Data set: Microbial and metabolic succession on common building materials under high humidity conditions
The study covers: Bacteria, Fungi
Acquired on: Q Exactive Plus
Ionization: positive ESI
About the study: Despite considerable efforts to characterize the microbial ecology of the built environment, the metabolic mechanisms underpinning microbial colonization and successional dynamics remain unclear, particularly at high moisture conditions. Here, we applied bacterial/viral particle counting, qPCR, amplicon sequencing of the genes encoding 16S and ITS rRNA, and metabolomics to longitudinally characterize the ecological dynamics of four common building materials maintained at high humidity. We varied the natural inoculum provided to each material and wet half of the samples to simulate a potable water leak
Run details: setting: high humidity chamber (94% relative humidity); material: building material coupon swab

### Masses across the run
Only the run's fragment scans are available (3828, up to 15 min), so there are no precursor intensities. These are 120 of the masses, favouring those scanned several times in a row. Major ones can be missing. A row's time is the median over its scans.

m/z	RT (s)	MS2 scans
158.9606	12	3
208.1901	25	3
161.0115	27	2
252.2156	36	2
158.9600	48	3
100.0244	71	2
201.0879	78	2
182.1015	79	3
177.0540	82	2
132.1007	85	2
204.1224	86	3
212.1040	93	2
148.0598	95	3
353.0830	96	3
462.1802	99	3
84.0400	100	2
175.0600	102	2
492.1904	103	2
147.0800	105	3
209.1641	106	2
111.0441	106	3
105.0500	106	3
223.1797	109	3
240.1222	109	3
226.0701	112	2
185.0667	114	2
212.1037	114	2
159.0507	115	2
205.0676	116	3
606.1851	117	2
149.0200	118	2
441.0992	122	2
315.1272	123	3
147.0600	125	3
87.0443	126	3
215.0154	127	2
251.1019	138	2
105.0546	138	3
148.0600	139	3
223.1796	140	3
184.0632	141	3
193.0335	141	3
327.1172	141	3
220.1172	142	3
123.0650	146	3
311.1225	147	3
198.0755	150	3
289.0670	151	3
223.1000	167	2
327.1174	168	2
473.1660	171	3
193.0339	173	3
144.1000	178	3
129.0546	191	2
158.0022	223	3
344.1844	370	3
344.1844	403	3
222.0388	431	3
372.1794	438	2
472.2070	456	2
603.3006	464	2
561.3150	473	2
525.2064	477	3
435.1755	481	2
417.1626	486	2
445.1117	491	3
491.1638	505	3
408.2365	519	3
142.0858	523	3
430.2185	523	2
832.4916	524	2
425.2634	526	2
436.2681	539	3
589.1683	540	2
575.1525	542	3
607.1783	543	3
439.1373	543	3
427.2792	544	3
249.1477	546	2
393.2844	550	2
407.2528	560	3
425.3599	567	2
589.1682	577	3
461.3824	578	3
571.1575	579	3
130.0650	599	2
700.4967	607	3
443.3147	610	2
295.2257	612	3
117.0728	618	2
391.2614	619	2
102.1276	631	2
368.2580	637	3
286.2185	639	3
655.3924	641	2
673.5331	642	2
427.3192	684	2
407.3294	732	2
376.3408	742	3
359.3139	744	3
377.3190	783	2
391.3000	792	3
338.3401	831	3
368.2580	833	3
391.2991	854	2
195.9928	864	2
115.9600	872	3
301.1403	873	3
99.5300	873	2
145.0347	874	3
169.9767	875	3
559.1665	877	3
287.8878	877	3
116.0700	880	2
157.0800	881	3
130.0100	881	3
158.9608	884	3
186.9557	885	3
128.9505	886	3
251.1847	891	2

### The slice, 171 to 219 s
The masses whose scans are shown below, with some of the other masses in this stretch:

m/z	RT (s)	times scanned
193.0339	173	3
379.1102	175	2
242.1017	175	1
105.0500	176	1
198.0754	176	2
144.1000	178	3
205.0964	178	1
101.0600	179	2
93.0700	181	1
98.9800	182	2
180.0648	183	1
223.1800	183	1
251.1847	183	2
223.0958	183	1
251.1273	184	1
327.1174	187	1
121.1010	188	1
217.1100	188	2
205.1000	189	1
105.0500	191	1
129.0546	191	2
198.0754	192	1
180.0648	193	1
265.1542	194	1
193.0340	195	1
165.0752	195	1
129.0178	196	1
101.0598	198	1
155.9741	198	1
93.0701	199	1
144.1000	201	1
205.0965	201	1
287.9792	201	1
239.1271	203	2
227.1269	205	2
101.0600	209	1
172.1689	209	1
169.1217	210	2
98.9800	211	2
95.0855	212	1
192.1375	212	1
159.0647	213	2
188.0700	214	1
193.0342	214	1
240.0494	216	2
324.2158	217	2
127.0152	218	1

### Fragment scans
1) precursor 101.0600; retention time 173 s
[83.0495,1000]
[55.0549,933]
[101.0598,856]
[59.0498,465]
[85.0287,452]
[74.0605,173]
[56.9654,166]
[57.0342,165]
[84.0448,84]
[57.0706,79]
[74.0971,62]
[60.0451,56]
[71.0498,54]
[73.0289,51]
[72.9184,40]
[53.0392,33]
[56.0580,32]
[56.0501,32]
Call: Ion C5H9O2+, likely [M+H]+ of C5H8O2; structure open.
Annotated peaks: 101.0598 = precursor; 85.0287 = C4H5O2+ (loss of CH4); 83.0495 = C5H7O+ (loss of H2O); 73.0289 = C3H5O2+ (loss of C2H4); 71.0498 = C4H7O+ (loss of CH2O); 59.0498 = C3H7O+ (loss of C2H2O); 57.0706 = C4H9+ (loss of CO2); 57.0342 = C3H5O+ (loss of C2H4O); 55.0549 = C4H7+ (loss of CH2O2)
Possible structures for C5H8O2 [M+H]+ (probability): Acetylacetone, CC(=O)CC(C)=O 35%; 4-Oxopentanal, CC(=O)CCC=O 10%; Glutaraldehyde, O=CCCCC=O 9%; other 46%

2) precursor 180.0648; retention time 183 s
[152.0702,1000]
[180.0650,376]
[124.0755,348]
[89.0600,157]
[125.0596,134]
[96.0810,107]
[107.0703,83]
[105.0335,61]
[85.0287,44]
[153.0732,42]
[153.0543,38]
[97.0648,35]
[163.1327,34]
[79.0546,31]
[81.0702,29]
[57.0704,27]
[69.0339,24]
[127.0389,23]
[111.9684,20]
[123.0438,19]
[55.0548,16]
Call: Composition C9H10NO3+; not identified further.
Annotated peaks: 180.0650 = precursor; 152.0702 = C8H10NO2+ (loss of CO); 125.0596 = C7H9O2+ (loss of C2HNO); 124.0755 = C7H10NO+ (loss of C2O2); 105.0335 = C7H5O+ (loss of C2H5NO2); 96.0810 = C6H10N+ (loss of C3O3); 85.0287 = C4H5O2+ (loss of C5H5NO)

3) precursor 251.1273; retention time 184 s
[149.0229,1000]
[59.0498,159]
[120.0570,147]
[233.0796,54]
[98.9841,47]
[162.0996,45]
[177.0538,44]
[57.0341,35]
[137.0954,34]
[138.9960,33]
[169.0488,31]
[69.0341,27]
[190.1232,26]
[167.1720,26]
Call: Ion C14H19O4+, likely [M+H]+ of C14H18O4; structure open. Class: Benzene and substituted derivatives.
Annotated peaks: 177.0538 = C10H9O3+ (loss of C4H10O); 149.0229 = C8H5O3+ (loss of C6H14O); 120.0570 = C8H8O+•; 59.0498 = C3H7O+ (loss of C11H12O3)
Possible structures for C14H18O4 [M+H]+ (probability): Dipropyl phthalate, CCCOC(=O)c1ccccc1C(=O)OCCC 14%; 2-O-butyl 1-O-ethyl benzene-1,2-dicarboxylate, CCCCOC(=O)c1ccccc1C(=O)OCC 7%; Diisopropyl phthalate, CC(C)OC(=O)c1ccccc1C(=O)OC(C)C 4%; other 75%

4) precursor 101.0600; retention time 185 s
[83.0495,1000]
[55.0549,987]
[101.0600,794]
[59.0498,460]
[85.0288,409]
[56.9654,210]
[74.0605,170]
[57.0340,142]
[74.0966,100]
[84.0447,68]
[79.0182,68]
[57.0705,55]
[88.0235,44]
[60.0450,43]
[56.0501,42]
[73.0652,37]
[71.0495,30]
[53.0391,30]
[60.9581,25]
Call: Composition C5H9O2+; not identified further.
Annotated peaks: 101.0600 = precursor; 85.0288 = C4H5O2+ (loss of CH4); 83.0495 = C5H7O+ (loss of H2O); 59.0498 = C3H7O+ (loss of C2H2O); 57.0705 = C4H9+ (loss of CO2); 57.0340 = C3H5O+ (loss of C2H4O); 55.0549 = C4H7+ (loss of CH2O2)

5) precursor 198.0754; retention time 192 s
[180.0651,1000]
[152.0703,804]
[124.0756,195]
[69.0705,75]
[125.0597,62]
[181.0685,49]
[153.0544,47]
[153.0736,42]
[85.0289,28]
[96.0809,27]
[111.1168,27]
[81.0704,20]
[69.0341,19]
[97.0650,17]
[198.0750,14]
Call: Ion C9H12NO4+, likely [M+H]+ of C9H11NO4; structure open.
Annotated peaks: 198.0750 = precursor; 180.0651 = C9H10NO3+ (loss of H2O); 153.0544 = C8H9O3+ (loss of CH3NO); 152.0703 = C8H10NO2+ (loss of CH2O2); 125.0597 = C7H9O2+ (loss of C2H3NO2); 124.0756 = C7H10NO+ (loss of C2H2O3); 69.0705 = C5H9+ (loss of C4H3NO4)

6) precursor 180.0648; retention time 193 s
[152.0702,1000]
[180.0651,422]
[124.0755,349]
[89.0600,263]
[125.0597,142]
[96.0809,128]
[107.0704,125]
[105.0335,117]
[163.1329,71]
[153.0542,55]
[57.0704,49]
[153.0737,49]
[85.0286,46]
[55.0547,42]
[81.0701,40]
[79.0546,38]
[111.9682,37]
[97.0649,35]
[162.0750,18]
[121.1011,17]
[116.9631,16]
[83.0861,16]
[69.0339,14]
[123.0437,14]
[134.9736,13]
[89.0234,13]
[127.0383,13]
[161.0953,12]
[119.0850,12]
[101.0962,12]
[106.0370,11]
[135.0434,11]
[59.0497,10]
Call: Composition C9H10NO3+; not identified further.
Annotated peaks: 180.0651 = precursor; 153.0542 = C8H9O3+ (loss of HCN); 152.0702 = C8H10NO2+ (loss of CO); 125.0597 = C7H9O2+ (loss of C2HNO); 124.0755 = C7H10NO+ (loss of C2O2); 105.0335 = C7H5O+ (loss of C2H5NO2); 96.0809 = C6H10N+ (loss of C3O3); 85.0286 = C4H5O2+ (loss of C5H5NO); 81.0701 = C6H9+ (loss of C3HNO3); 55.0547 = C4H7+ (loss of C5H3NO3)

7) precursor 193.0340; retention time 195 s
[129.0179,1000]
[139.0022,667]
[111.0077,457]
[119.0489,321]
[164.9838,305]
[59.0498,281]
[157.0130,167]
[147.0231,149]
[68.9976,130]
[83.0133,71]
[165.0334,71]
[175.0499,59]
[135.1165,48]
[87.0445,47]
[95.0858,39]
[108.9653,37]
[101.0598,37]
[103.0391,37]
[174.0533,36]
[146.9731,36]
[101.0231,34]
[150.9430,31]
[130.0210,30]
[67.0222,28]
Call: Tentative: Citric acid (C6H8O7, [M+H]+), O=C(O)CC(O)(CC(=O)O)C(=O)O, or a close isomer.
Annotated peaks: 157.0130 = C6H5O5+ (loss of 2 H2O); 129.0179 = C5H5O4+ (loss of CH2O2 + H2O); 111.0077 = C5H3O3+; 68.9976 = C3HO2+ (loss of C3H8O5)

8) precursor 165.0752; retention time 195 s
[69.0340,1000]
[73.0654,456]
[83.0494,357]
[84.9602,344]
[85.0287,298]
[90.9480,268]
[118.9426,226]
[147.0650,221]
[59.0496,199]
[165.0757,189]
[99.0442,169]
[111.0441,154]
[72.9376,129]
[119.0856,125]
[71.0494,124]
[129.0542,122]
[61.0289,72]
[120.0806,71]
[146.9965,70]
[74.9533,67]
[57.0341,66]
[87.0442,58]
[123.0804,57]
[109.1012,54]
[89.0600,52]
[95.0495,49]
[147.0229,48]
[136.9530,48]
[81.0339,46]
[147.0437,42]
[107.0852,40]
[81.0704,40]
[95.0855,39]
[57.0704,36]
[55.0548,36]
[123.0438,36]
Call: Composition C6H13O5+; not identified further.
Annotated peaks: 165.0757 = precursor; 147.0650 = C6H11O4+ (loss of H2O); 129.0542 = C6H9O3+ (loss of 2 H2O); 111.0441 = C6H7O2+ (loss of 3 H2O); 99.0442 = C5H7O2+; 89.0600 = C4H9O2+ (loss of C2H4O3); 87.0442 = C4H7O2+ (loss of C2H6O3); 85.0287 = C4H5O2+; 83.0494 = C5H7O+; 81.0339 = C5H5O+; 73.0654 = C4H9O+ (loss of C2H4O4); 71.0494 = C4H7O+ (loss of C2H6O4); 69.0340 = C4H5O+; 61.0289 = C2H5O2+ (loss of C4H8O3); 59.0496 = C3H7O+ (loss of C3H6O4); 57.0341 = C3H5O+ (loss of C3H8O4)

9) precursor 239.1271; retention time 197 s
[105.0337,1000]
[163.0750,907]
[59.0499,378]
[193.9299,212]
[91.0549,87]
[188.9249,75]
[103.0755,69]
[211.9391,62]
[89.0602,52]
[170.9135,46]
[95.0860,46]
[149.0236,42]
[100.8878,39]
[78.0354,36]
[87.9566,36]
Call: Ion C13H19O4+, likely [M+H]+ of C13H18O4; structure open.
Annotated peaks: 163.0750 = C10H11O2+ (loss of C3H8O2); 105.0337 = C7H5O+ (loss of C6H14O3); 103.0755 = C5H11O2+ (loss of C8H8O2); 95.0860 = C7H11+ (loss of C6H8O4); 91.0549 = C7H7+ (loss of C6H12O4); 89.0602 = C4H9O2+ (loss of C9H10O2); 59.0499 = C3H7O+ (loss of C10H12O3)
Possible structures for C13H18O4 [M+H]+ (probability): 2-[2-(2-methoxyethoxy)ethoxy]-1-phenylethanone, COCCOCCOCC(=O)c1ccccc1 14%; 1-(2-hydroxypropoxy)propan-2-yl benzoate, CC(O)COCC(C)OC(=O)c1ccccc1 9%; other 77%

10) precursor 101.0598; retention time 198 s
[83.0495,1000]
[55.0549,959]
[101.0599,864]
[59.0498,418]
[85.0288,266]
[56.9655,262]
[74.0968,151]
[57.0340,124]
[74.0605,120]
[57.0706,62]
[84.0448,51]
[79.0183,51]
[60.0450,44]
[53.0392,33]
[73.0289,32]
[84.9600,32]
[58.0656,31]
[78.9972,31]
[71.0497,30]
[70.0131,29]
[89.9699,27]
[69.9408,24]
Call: Ion C5H9O2+, likely [M+H]+ of C5H8O2; structure open.
Annotated peaks: 101.0599 = precursor; 85.0288 = C4H5O2+ (loss of CH4); 83.0495 = C5H7O+ (loss of H2O); 59.0498 = C3H7O+ (loss of C2H2O); 57.0706 = C4H9+ (loss of CO2); 57.0340 = C3H5O+ (loss of C2H4O); 55.0549 = C4H7+ (loss of CH2O2)
Possible structures for C5H8O2 [M+H]+ (probability): Acetylacetone, CC(=O)CC(C)=O 35%; 4-Oxopentanal, CC(=O)CCC=O 10%; Glutaraldehyde, O=CCCCC=O 9%; other 46%

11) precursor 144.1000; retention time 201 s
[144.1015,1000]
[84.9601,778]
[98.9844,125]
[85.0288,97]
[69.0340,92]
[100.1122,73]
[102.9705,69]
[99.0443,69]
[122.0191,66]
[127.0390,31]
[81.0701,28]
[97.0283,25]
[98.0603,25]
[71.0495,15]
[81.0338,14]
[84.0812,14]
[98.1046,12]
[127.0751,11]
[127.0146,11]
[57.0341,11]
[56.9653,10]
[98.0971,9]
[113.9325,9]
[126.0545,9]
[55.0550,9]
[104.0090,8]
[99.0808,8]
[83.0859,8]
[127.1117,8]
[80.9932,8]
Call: Tentative composition C7H14NO2+.

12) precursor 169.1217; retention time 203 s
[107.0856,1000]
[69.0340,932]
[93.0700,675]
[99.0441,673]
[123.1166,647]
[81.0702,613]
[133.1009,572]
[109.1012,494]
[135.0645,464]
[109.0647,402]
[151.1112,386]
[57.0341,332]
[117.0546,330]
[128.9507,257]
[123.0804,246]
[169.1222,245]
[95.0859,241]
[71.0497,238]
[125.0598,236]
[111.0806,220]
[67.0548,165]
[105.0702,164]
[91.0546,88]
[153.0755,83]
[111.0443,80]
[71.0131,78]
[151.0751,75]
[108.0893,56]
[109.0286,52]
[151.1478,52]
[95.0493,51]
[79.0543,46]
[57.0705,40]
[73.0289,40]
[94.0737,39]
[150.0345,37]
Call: Composition C10H17O2+; not identified further.
Annotated peaks: 169.1222 = precursor; 151.1112 = C10H15O+ (loss of H2O); 133.1009 = C10H13+ (loss of 2 H2O); 125.0598 = C7H9O2+ (loss of C3H8); 123.1166 = C9H15+ (loss of CH2O2); 123.0804 = C8H11O+ (loss of C2H6O); 111.0806 = C7H11O+ (loss of C3H6O); 111.0443 = C6H7O2+ (loss of C4H10); 109.1012 = C8H13+ (loss of C2H4O2); 109.0647 = C7H9O+ (loss of C3H8O); 107.0856 = C8H11+ (loss of C2H6O2); 105.0702 = C8H9+; 99.0441 = C5H7O2+ (loss of C5H10); 95.0859 = C7H11+ (loss of C3H6O2); 95.0493 = C6H7O+ (loss of C4H10O); 93.0700 = C7H9+ (loss of C3H8O2); 91.0546 = C7H7+; 81.0702 = C6H9+ (loss of C4H8O2); 79.0543 = C6H7+ (loss of C4H10O2); 71.0497 = C4H7O+ (loss of C6H10O); 71.0131 = C3H3O2+ (loss of C7H14); 69.0340 = C4H5O+ (loss of C6H12O); 67.0548 = C5H7+ (loss of C5H10O2); 57.0341 = C3H5O+ (loss of C7H12O)

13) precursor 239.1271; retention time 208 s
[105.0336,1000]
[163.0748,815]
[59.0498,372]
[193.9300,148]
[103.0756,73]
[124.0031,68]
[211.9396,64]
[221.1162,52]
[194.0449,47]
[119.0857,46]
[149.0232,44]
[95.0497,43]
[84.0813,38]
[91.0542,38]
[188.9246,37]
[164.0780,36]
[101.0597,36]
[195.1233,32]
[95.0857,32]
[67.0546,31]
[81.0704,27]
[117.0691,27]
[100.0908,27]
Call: Ion C13H19O4+, likely [M+H]+ of C13H18O4; structure open.
Annotated peaks: 221.1162 = C13H17O3+ (loss of H2O); 163.0748 = C10H11O2+ (loss of C3H8O2); 119.0857 = C9H11+ (loss of C4H8O4); 105.0336 = C7H5O+ (loss of C6H14O3); 103.0756 = C5H11O2+ (loss of C8H8O2); 95.0497 = C6H7O+ (loss of C7H12O3); 59.0498 = C3H7O+ (loss of C10H12O3)
Possible structures for C13H18O4 [M+H]+ (probability): 2-[2-(2-methoxyethoxy)ethoxy]-1-phenylethanone, COCCOCCOCC(=O)c1ccccc1 14%; 1-(2-hydroxypropoxy)propan-2-yl benzoate, CC(O)COCC(C)OC(=O)c1ccccc1 9%; other 77%

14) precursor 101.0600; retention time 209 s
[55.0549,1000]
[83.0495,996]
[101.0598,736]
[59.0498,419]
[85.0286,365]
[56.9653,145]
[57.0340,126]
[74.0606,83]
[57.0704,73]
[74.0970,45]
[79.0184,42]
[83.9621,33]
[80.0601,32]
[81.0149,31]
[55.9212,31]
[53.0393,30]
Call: Composition C5H9O2+; not identified further.
Annotated peaks: 101.0598 = precursor; 85.0286 = C4H5O2+ (loss of CH4); 83.0495 = C5H7O+ (loss of H2O); 59.0498 = C3H7O+ (loss of C2H2O); 57.0704 = C4H9+ (loss of CO2); 57.0340 = C3H5O+ (loss of C2H4O); 55.0549 = C4H7+ (loss of CH2O2)

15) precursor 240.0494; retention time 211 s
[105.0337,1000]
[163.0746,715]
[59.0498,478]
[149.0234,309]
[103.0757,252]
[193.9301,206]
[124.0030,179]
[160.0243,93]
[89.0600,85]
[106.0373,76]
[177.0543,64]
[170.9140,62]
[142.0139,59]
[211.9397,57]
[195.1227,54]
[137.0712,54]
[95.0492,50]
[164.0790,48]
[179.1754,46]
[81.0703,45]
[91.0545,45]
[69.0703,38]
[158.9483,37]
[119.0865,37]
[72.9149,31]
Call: Tentative composition C10H10NO6+.

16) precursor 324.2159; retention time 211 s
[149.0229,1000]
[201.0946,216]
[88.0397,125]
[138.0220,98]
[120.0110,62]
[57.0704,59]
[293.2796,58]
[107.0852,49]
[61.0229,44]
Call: Composition C18H30NO4+; not identified further. Class: Benzene and substituted derivatives.
Annotated peaks: 149.0229 = C8H5O3+; 107.0852 = C8H11+; 57.0704 = C4H9+

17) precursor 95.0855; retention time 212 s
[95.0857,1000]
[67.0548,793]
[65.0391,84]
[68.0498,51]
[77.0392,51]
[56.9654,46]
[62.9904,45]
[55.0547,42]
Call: Composition C7H11+; not identified further.
Annotated peaks: 95.0857 = precursor; 67.0548 = C5H7+ (loss of C2H4); 65.0391 = C5H5+ (loss of C2H6); 55.0547 = C4H7+ (loss of C3H4)

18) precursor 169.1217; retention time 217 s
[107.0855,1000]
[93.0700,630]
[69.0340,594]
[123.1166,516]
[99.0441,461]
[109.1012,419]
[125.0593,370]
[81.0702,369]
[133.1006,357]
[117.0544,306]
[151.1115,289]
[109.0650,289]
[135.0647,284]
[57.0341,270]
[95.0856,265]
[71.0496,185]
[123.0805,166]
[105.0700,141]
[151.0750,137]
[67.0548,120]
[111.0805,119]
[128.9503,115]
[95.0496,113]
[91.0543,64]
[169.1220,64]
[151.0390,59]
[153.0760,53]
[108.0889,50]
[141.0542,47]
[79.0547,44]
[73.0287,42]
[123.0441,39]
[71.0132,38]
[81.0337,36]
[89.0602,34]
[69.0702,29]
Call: Composition C10H17O2+; not identified further.
Annotated peaks: 169.1220 = precursor; 151.1115 = C10H15O+ (loss of H2O); 133.1006 = C10H13+ (loss of 2 H2O); 125.0593 = C7H9O2+ (loss of C3H8); 123.1166 = C9H15+ (loss of CH2O2); 123.0805 = C8H11O+ (loss of C2H6O); 111.0805 = C7H11O+ (loss of C3H6O); 109.1012 = C8H13+ (loss of C2H4O2); 109.0650 = C7H9O+ (loss of C3H8O); 107.0855 = C8H11+ (loss of C2H6O2); 105.0700 = C8H9+; 99.0441 = C5H7O2+ (loss of C5H10); 95.0856 = C7H11+ (loss of C3H6O2); 95.0496 = C6H7O+ (loss of C4H10O); 93.0700 = C7H9+ (loss of C3H8O2); 91.0543 = C7H7+; 81.0702 = C6H9+ (loss of C4H8O2); 79.0547 = C6H7+ (loss of C4H10O2); 73.0287 = C3H5O2+ (loss of C7H12); 71.0496 = C4H7O+ (loss of C6H10O); 69.0340 = C4H5O+ (loss of C6H12O); 67.0548 = C5H7+ (loss of C5H10O2); 57.0341 = C3H5O+ (loss of C7H12O)

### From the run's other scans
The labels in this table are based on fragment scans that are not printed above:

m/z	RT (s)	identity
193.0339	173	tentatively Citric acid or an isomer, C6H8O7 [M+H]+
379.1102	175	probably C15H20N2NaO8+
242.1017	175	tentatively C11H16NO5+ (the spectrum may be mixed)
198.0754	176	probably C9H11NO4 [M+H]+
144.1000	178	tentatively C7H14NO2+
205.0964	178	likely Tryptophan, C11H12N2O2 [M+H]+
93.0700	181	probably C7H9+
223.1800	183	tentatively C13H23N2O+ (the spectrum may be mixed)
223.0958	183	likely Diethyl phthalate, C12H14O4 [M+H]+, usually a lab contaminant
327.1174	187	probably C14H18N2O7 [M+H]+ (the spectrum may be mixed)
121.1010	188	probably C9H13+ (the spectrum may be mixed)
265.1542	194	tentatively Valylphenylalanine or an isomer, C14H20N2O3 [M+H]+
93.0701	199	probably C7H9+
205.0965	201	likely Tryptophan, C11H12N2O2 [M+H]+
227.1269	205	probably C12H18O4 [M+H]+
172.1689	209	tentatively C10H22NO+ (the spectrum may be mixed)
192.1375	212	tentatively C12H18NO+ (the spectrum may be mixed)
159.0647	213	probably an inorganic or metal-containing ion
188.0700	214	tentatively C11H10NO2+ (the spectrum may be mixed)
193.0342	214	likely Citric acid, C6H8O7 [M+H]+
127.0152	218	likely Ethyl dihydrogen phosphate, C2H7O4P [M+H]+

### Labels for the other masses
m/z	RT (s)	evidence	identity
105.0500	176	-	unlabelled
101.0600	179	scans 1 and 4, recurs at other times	probably C5H8O2 [M+H]+ (perhaps background, or a peak's tail)
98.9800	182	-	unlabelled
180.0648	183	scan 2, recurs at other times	C9H10NO3+ (perhaps background, or a peak's tail)
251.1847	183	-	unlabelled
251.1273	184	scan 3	probably C14H18O4 [M+H]+
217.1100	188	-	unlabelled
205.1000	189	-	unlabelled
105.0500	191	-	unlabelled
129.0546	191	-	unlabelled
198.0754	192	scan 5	probably C9H11NO4 [M+H]+
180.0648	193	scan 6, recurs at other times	C9H10NO3+ (perhaps background, or a peak's tail)
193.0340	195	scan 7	tentatively Citric acid or an isomer, C6H8O7 [M+H]+
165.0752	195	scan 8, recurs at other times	C6H13O5+ (perhaps background, or a peak's tail)
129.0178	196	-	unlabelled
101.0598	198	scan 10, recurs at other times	probably C5H8O2 [M+H]+ (perhaps background, or a peak's tail)
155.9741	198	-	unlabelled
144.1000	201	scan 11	tentatively C7H14NO2+
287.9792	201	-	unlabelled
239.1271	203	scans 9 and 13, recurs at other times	probably C13H18O4 [M+H]+ (perhaps background, or a peak's tail)
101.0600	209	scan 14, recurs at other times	C5H9O2+ (perhaps background, or a peak's tail)
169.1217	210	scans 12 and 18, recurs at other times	C10H17O2+ (perhaps background, or a peak's tail)
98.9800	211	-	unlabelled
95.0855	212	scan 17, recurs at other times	C7H11+ (perhaps background, or a peak's tail)
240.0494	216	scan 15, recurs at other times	tentatively C10H10NO6+ (perhaps background, or a peak's tail)
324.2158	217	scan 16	C18H30NO4+